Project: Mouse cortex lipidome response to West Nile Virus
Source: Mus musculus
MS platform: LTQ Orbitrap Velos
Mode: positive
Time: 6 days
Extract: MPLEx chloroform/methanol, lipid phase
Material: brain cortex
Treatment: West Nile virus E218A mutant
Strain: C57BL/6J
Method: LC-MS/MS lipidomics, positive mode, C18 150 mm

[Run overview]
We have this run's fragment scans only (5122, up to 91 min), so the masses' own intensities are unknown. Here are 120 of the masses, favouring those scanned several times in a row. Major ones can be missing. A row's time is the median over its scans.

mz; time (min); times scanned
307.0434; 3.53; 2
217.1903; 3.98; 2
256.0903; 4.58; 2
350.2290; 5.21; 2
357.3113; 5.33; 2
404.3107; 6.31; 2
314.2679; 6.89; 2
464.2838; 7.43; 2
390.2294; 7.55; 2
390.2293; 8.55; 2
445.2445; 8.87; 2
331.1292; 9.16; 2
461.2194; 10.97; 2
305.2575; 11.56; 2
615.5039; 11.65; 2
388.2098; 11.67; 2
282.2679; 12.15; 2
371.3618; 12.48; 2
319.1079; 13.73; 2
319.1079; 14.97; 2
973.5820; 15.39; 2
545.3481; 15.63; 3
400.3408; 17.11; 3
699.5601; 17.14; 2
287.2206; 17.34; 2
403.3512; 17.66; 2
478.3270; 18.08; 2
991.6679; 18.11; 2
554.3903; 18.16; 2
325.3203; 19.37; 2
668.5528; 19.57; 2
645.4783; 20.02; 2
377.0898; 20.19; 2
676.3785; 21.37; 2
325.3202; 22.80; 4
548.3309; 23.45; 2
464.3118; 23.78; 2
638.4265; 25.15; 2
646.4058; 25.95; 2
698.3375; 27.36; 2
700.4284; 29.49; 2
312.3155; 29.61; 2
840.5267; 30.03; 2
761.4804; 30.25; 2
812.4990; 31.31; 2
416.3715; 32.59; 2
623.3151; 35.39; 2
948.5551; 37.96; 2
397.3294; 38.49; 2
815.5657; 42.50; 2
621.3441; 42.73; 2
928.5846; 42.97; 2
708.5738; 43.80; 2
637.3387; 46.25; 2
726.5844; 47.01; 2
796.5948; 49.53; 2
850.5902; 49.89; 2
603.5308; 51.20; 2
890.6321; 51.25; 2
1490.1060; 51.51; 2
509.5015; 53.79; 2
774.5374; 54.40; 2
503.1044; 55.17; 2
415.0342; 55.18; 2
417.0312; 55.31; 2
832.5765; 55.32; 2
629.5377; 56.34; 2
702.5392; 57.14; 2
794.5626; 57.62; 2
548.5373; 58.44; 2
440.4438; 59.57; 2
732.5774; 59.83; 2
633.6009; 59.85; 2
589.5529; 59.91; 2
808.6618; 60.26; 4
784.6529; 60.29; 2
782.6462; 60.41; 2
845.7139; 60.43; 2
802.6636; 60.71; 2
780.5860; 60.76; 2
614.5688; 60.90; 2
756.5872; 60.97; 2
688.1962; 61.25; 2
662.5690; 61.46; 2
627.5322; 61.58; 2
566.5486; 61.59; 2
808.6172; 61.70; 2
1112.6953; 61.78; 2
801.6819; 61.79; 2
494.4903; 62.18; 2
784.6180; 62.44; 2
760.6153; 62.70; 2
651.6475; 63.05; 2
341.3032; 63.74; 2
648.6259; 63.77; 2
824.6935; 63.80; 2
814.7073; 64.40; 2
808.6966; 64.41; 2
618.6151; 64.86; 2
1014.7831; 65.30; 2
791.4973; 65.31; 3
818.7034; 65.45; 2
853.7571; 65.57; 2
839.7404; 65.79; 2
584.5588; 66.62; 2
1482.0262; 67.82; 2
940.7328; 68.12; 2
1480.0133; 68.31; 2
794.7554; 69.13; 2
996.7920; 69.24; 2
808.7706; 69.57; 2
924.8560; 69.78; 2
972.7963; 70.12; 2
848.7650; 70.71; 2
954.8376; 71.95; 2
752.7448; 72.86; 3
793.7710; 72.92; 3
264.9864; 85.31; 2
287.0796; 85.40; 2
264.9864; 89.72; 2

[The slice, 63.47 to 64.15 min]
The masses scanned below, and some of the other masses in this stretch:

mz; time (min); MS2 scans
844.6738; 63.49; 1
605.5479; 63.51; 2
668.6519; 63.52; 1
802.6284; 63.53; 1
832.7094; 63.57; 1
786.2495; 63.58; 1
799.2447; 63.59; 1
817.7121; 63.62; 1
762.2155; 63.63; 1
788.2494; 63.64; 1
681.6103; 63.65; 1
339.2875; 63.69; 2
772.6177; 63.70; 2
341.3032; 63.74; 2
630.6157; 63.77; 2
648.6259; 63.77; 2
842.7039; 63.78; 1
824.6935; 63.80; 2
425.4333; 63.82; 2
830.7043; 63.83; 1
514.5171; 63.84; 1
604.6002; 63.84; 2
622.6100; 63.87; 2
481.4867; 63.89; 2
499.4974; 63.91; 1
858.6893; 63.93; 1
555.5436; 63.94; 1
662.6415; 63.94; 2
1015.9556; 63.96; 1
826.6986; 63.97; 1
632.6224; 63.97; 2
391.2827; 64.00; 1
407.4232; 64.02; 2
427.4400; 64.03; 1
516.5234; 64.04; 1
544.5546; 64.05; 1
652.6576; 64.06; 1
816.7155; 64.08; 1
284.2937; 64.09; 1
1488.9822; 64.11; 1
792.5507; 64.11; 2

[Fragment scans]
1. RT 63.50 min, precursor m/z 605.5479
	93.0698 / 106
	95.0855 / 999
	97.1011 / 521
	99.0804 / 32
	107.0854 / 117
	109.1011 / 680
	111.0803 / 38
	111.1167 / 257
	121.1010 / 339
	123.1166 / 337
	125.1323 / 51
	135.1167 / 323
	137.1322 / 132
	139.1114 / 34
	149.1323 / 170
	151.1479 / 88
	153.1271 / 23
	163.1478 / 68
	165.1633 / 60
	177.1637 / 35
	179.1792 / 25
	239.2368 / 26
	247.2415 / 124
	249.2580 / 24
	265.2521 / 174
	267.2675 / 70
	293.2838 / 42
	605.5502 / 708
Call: Likely formula C39H74O5 ([M+H-H2O]+, ion C39H73O4+). Likely class: Glycerolipids.
Fragment ions: 93.0698 C7H9+; 95.0855 C7H11+; 97.1011 C7H13+; 107.0854 C8H11+; 109.1011 C8H13+; 111.1167 C8H15+; 121.1010 C9H13+; 123.1166 C9H15+; 125.1323 C9H17+; 135.1167 C10H15+; 137.1322 C10H17+; 149.1323 C11H17+; 151.1479 C11H19+; 163.1478 C12H19+; 165.1633 C12H21+; 247.2415 C18H31+; 265.2521 C18H33O+; 267.2675 C18H35O+; 293.2838 C20H37O+; 605.5502 precursor

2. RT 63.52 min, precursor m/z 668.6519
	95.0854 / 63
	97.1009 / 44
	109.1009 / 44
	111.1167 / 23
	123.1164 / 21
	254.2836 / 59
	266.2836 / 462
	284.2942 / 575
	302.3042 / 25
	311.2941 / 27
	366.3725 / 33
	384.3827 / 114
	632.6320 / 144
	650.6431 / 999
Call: Likely formula C42H85NO4 ([M+H]+, ion C42H86NO4+). Likely class: Sphingolipids.
Fragment ions: 95.0854 C7H11+; 97.1009 C7H13+; 109.1009 C8H13+; 254.2836 C17H36N+; 266.2836 C18H36N+; 284.2942 C18H38NO+; 384.3827 C24H50NO2+; 632.6320 C42H82NO2+ loss of 2 H2O; 650.6431 C42H84NO3+ loss of H2O

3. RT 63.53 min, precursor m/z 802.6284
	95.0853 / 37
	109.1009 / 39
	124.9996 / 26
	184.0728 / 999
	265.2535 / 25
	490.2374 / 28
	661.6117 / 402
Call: The ion is C45H89NO8P+. Likely class: Glycerophospholipids.
Fragment ions: 184.0728 C5H15NO4P+; 661.6117 C43H81O4+ loss of C2H8NO4P

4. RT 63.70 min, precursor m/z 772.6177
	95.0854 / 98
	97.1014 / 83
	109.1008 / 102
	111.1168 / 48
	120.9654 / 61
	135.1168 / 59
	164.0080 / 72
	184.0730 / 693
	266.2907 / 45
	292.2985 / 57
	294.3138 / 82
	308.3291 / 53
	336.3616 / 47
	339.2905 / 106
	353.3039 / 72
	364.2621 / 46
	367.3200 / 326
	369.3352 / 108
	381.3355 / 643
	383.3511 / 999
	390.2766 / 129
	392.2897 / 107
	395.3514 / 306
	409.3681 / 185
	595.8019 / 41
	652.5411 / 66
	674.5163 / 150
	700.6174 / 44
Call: Level 3: PC O-36:2 | C44H86NO7P | [M+H]+. Only the total of carbons and double bonds is known.
Fragment ions: 95.0854 C7H11+; 97.1014 C7H13+; 109.1008 C8H13+; 111.1168 C8H15+; 135.1168 C10H15+; 184.0730 C5H15NO4P+; 292.2985 C20H38N+; 294.3138 C20H40N+; 336.3616 C23H46N+; 339.2905 C24H37N+•; 353.3039 C22H41O3+; 364.2621 C25H34NO+; 367.3200 C23H43O3+; 369.3352 C23H45O3+; 381.3355 C24H45O3+; 383.3511 C24H47O3+; 392.2897 C24H40O4+•; 395.3514 C25H47O3+; 409.3681 C26H49O3+; 652.5411 C39H75NO4P+ loss of C5H12O3

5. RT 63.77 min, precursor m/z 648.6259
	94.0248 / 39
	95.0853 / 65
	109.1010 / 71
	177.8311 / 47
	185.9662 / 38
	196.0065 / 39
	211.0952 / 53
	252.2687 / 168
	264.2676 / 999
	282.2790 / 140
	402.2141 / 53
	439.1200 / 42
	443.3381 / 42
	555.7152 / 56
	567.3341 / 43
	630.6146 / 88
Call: [M+H]+ of Cer 18:1;O2/24:1, C42H81NO3 (rule-based lipid annotation). Double-bond positions are not determined.
Fragment ions: 95.0853 C7H11+; 109.1010 C8H13+; 252.2687 C17H34N+; 264.2676 C18H34N+; 282.2790 C18H36NO+; 630.6146 C42H80NO2+ loss of H2O

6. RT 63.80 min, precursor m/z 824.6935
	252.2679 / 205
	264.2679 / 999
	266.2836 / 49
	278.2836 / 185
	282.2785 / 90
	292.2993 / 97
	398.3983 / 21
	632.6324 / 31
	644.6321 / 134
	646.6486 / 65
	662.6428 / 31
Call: Lipid: HexCer 18:1;O2/25:1 (C49H93NO8, [M+H]+).
Fragment ions: 252.2679 C17H34N+; 264.2679 C18H34N+; 266.2836 C18H36N+; 278.2836 C19H36N+; 282.2785 C18H36NO+; 292.2993 C20H38N+; 644.6321 C43H82NO2+ loss of C6H12O6; 646.6486 C43H84NO2+ loss of C6H10O6

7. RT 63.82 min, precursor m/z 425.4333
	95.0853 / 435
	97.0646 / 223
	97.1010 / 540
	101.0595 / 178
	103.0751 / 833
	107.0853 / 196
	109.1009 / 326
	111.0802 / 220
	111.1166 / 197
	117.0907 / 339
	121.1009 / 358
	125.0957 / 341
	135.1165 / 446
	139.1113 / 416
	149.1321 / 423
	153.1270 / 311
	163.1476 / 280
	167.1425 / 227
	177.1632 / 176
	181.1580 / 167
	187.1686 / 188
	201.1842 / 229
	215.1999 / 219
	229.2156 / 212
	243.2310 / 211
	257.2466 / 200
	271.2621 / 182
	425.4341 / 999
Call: The ion is C28H57O2+.
Fragment ions: 95.0853 C7H11+; 97.0646 C6H9O+; 97.1010 C7H13+; 101.0595 C5H9O2+; 103.0751 C5H11O2+; 107.0853 C8H11+; 109.1009 C8H13+; 111.0802 C7H11O+; 111.1166 C8H15+; 117.0907 C6H13O2+; 121.1009 C9H13+; 125.0957 C8H13O+; 135.1165 C10H15+; 139.1113 C9H15O+; 149.1321 C11H17+; 153.1270 C10H17O+; 163.1476 C12H19+; 167.1425 C11H19O+; 177.1632 C13H21+; 181.1580 C12H21O+; 187.1686 C11H23O2+; 201.1842 C12H25O2+; 215.1999 C13H27O2+; 229.2156 C14H29O2+ loss of C14H28; 243.2310 C15H31O2+ loss of C13H26; 257.2466 C16H33O2+ loss of C12H24; 271.2621 C17H35O2+ loss of C11H22; 425.4341 precursor

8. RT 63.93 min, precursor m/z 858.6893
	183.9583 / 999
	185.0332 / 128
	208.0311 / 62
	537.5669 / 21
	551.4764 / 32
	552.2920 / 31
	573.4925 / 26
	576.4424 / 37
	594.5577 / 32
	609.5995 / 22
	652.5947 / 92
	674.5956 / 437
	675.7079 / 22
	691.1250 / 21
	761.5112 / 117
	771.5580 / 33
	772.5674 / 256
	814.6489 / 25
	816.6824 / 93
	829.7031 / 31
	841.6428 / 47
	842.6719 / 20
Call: Tentative composition C49H97NO8P+. This scan alone may not settle the call. Some main peaks are unassigned, so the spectrum may be mixed.

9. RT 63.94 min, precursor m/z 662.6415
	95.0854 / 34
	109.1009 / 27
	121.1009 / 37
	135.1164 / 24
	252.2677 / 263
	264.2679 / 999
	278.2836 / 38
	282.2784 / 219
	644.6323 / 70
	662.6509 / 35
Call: Lipid: Cer 18:1;O2/25:1 (C43H83NO3, [M+H]+). Double-bond positions are not determined.
Fragment ions: 252.2677 C17H34N+; 264.2679 C18H34N+; 282.2784 C18H36NO+; 644.6323 C43H82NO2+ loss of H2O; 662.6509 precursor

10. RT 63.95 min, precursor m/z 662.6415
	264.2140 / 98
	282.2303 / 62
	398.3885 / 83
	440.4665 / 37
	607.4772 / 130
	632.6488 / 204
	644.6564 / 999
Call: Reads as inorganic or metal-containing ion.

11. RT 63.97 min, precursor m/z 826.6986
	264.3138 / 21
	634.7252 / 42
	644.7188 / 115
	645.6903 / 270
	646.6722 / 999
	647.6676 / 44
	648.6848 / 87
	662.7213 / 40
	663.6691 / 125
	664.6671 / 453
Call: Tentative composition C49H94NO8+. The selected precursor is its M+2 isotope peak.

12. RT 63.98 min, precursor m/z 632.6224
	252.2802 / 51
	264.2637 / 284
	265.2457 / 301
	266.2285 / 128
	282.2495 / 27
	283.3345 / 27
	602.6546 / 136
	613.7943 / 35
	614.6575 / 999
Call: Tentative composition C42H80NO2+. The selected precursor is its M+2 isotope peak.

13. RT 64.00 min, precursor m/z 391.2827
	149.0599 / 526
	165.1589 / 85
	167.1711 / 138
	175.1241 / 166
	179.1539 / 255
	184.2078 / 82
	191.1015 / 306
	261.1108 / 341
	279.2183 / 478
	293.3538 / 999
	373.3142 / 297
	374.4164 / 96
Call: Tentative composition C24H39O4+. This scan alone may not settle the call.

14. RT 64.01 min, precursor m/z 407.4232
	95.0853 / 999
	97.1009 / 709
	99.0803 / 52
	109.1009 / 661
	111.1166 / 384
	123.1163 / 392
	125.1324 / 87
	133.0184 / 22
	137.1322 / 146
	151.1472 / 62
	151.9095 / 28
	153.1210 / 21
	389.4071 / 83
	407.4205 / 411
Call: Likely formula C28H54O ([M+H]+, ion C28H55O+).
Fragment ions: 95.0853 C7H11+; 97.1009 C7H13+; 99.0803 C6H11O+; 109.1009 C8H13+; 111.1166 C8H15+; 123.1163 C9H15+; 125.1324 C9H17+; 137.1322 C10H17+; 151.1472 C11H19+; 407.4205 precursor

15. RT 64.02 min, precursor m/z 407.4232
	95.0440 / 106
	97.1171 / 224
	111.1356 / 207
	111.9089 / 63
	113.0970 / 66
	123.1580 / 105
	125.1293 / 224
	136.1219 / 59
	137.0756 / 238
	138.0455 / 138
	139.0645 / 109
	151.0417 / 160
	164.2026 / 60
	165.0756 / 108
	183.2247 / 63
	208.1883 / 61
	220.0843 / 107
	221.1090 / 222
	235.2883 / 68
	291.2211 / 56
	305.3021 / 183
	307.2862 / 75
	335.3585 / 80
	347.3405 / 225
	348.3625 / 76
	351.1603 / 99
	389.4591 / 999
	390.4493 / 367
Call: The ion is C28H55O+. This scan alone may not settle the call. Some main peaks are unassigned, so the spectrum may be mixed.

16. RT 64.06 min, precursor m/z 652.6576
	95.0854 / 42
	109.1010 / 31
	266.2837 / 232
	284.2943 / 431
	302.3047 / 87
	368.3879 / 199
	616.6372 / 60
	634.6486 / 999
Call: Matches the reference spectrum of Cer 42:0;O2: C42H85NO3, ion [M+H]+. Sum composition; the individual chains are not resolved.
Fragment ions: 95.0854 C7H11+; 109.1010 C8H13+; 266.2837 C18H36N+; 284.2943 C18H38NO+; 302.3047 C18H40NO2+; 368.3879 C24H50NO+; 616.6372 C42H82NO+ loss of 2 H2O; 634.6486 C42H84NO2+ loss of H2O

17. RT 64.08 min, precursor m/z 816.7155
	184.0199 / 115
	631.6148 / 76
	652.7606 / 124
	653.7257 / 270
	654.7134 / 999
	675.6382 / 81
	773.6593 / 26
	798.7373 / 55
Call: Tentative composition C48H96NO8+. The selected precursor is its M+2 isotope peak.

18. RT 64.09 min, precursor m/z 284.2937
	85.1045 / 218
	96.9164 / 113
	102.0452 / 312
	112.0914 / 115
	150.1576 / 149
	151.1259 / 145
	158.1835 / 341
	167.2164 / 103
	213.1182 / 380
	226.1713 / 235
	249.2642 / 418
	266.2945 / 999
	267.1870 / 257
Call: Tentative composition C18H38NO+.

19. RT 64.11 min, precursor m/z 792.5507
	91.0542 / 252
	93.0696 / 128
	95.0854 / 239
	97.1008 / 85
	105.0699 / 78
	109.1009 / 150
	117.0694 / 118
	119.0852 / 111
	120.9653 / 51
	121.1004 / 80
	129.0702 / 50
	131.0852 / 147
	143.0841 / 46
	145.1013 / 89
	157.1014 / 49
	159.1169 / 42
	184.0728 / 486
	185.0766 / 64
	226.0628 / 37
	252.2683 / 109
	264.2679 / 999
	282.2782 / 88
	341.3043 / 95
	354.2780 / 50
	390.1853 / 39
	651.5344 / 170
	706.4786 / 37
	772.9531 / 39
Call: The ion is C45H79NO8P+. Likely class: Glycerophospholipids.
Fragment ions: 91.0542 C7H7+; 93.0696 C7H9+; 95.0854 C7H11+; 97.1008 C7H13+; 105.0699 C8H9+; 109.1009 C8H13+; 117.0694 C9H9+; 119.0852 C9H11+; 121.1004 C9H13+; 129.0702 C10H9+; 131.0852 C10H11+; 145.1013 C11H13+; 157.1014 C12H13+; 159.1169 C12H15+; 184.0728 C5H15NO4P+; 252.2683 C17H34N+; 264.2679 C18H34N+; 282.2782 C18H36NO+; 341.3043 C21H41O3+; 354.2780 C24H36NO+; 651.5344 C43H71O4+ loss of C2H8NO4P

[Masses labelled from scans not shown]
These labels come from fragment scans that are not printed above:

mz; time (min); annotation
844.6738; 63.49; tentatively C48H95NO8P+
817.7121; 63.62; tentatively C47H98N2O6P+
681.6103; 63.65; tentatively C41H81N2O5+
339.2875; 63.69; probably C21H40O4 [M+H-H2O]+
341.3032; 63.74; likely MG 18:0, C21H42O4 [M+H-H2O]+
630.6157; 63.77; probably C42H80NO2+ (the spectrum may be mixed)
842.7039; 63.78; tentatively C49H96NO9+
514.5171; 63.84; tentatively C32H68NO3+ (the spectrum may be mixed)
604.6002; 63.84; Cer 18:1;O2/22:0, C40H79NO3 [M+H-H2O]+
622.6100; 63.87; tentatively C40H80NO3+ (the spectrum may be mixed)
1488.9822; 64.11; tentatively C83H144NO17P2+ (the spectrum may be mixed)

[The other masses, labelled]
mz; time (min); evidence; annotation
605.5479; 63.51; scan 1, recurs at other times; probably C39H74O5 [M+H-H2O]+ (perhaps background, or a peak's tail)
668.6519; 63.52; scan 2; probably C42H85NO4 [M+H]+
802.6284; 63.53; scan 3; C45H89NO8P+
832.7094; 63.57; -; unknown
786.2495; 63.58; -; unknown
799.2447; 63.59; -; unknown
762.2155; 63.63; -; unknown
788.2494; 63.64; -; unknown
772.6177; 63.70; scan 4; PC O-36:2, C44H86NO7P [M+H]+
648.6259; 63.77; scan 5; Cer 18:1;O2/24:1, C42H81NO3 [M+H]+
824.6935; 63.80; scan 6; HexCer 18:1;O2/25:1, C49H93NO8 [M+H]+
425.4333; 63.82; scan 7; C28H57O2+
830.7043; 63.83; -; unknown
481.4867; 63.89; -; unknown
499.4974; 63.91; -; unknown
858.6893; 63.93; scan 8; tentatively C49H97NO8P+ (the spectrum may be mixed)
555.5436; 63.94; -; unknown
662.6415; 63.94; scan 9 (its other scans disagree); Cer 18:1;O2/25:1, C43H83NO3 [M+H]+
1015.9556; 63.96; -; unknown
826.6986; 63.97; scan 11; perhaps an isotope peak of C49H94NO8+
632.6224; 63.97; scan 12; perhaps an isotope peak of C42H80NO2+
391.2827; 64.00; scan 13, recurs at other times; tentatively C24H39O4+ (perhaps background, or a peak's tail)
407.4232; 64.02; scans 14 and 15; probably C28H54O [M+H]+
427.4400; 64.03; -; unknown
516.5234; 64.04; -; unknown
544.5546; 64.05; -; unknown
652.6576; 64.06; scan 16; putatively Cer 42:0;O2, C42H85NO3 [M+H]+
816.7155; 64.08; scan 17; perhaps an isotope peak of C48H96NO8+
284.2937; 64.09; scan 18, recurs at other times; tentatively C18H38NO+ (perhaps background, or a peak's tail)
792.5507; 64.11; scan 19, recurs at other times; C45H79NO8P+ (perhaps background, or a peak's tail)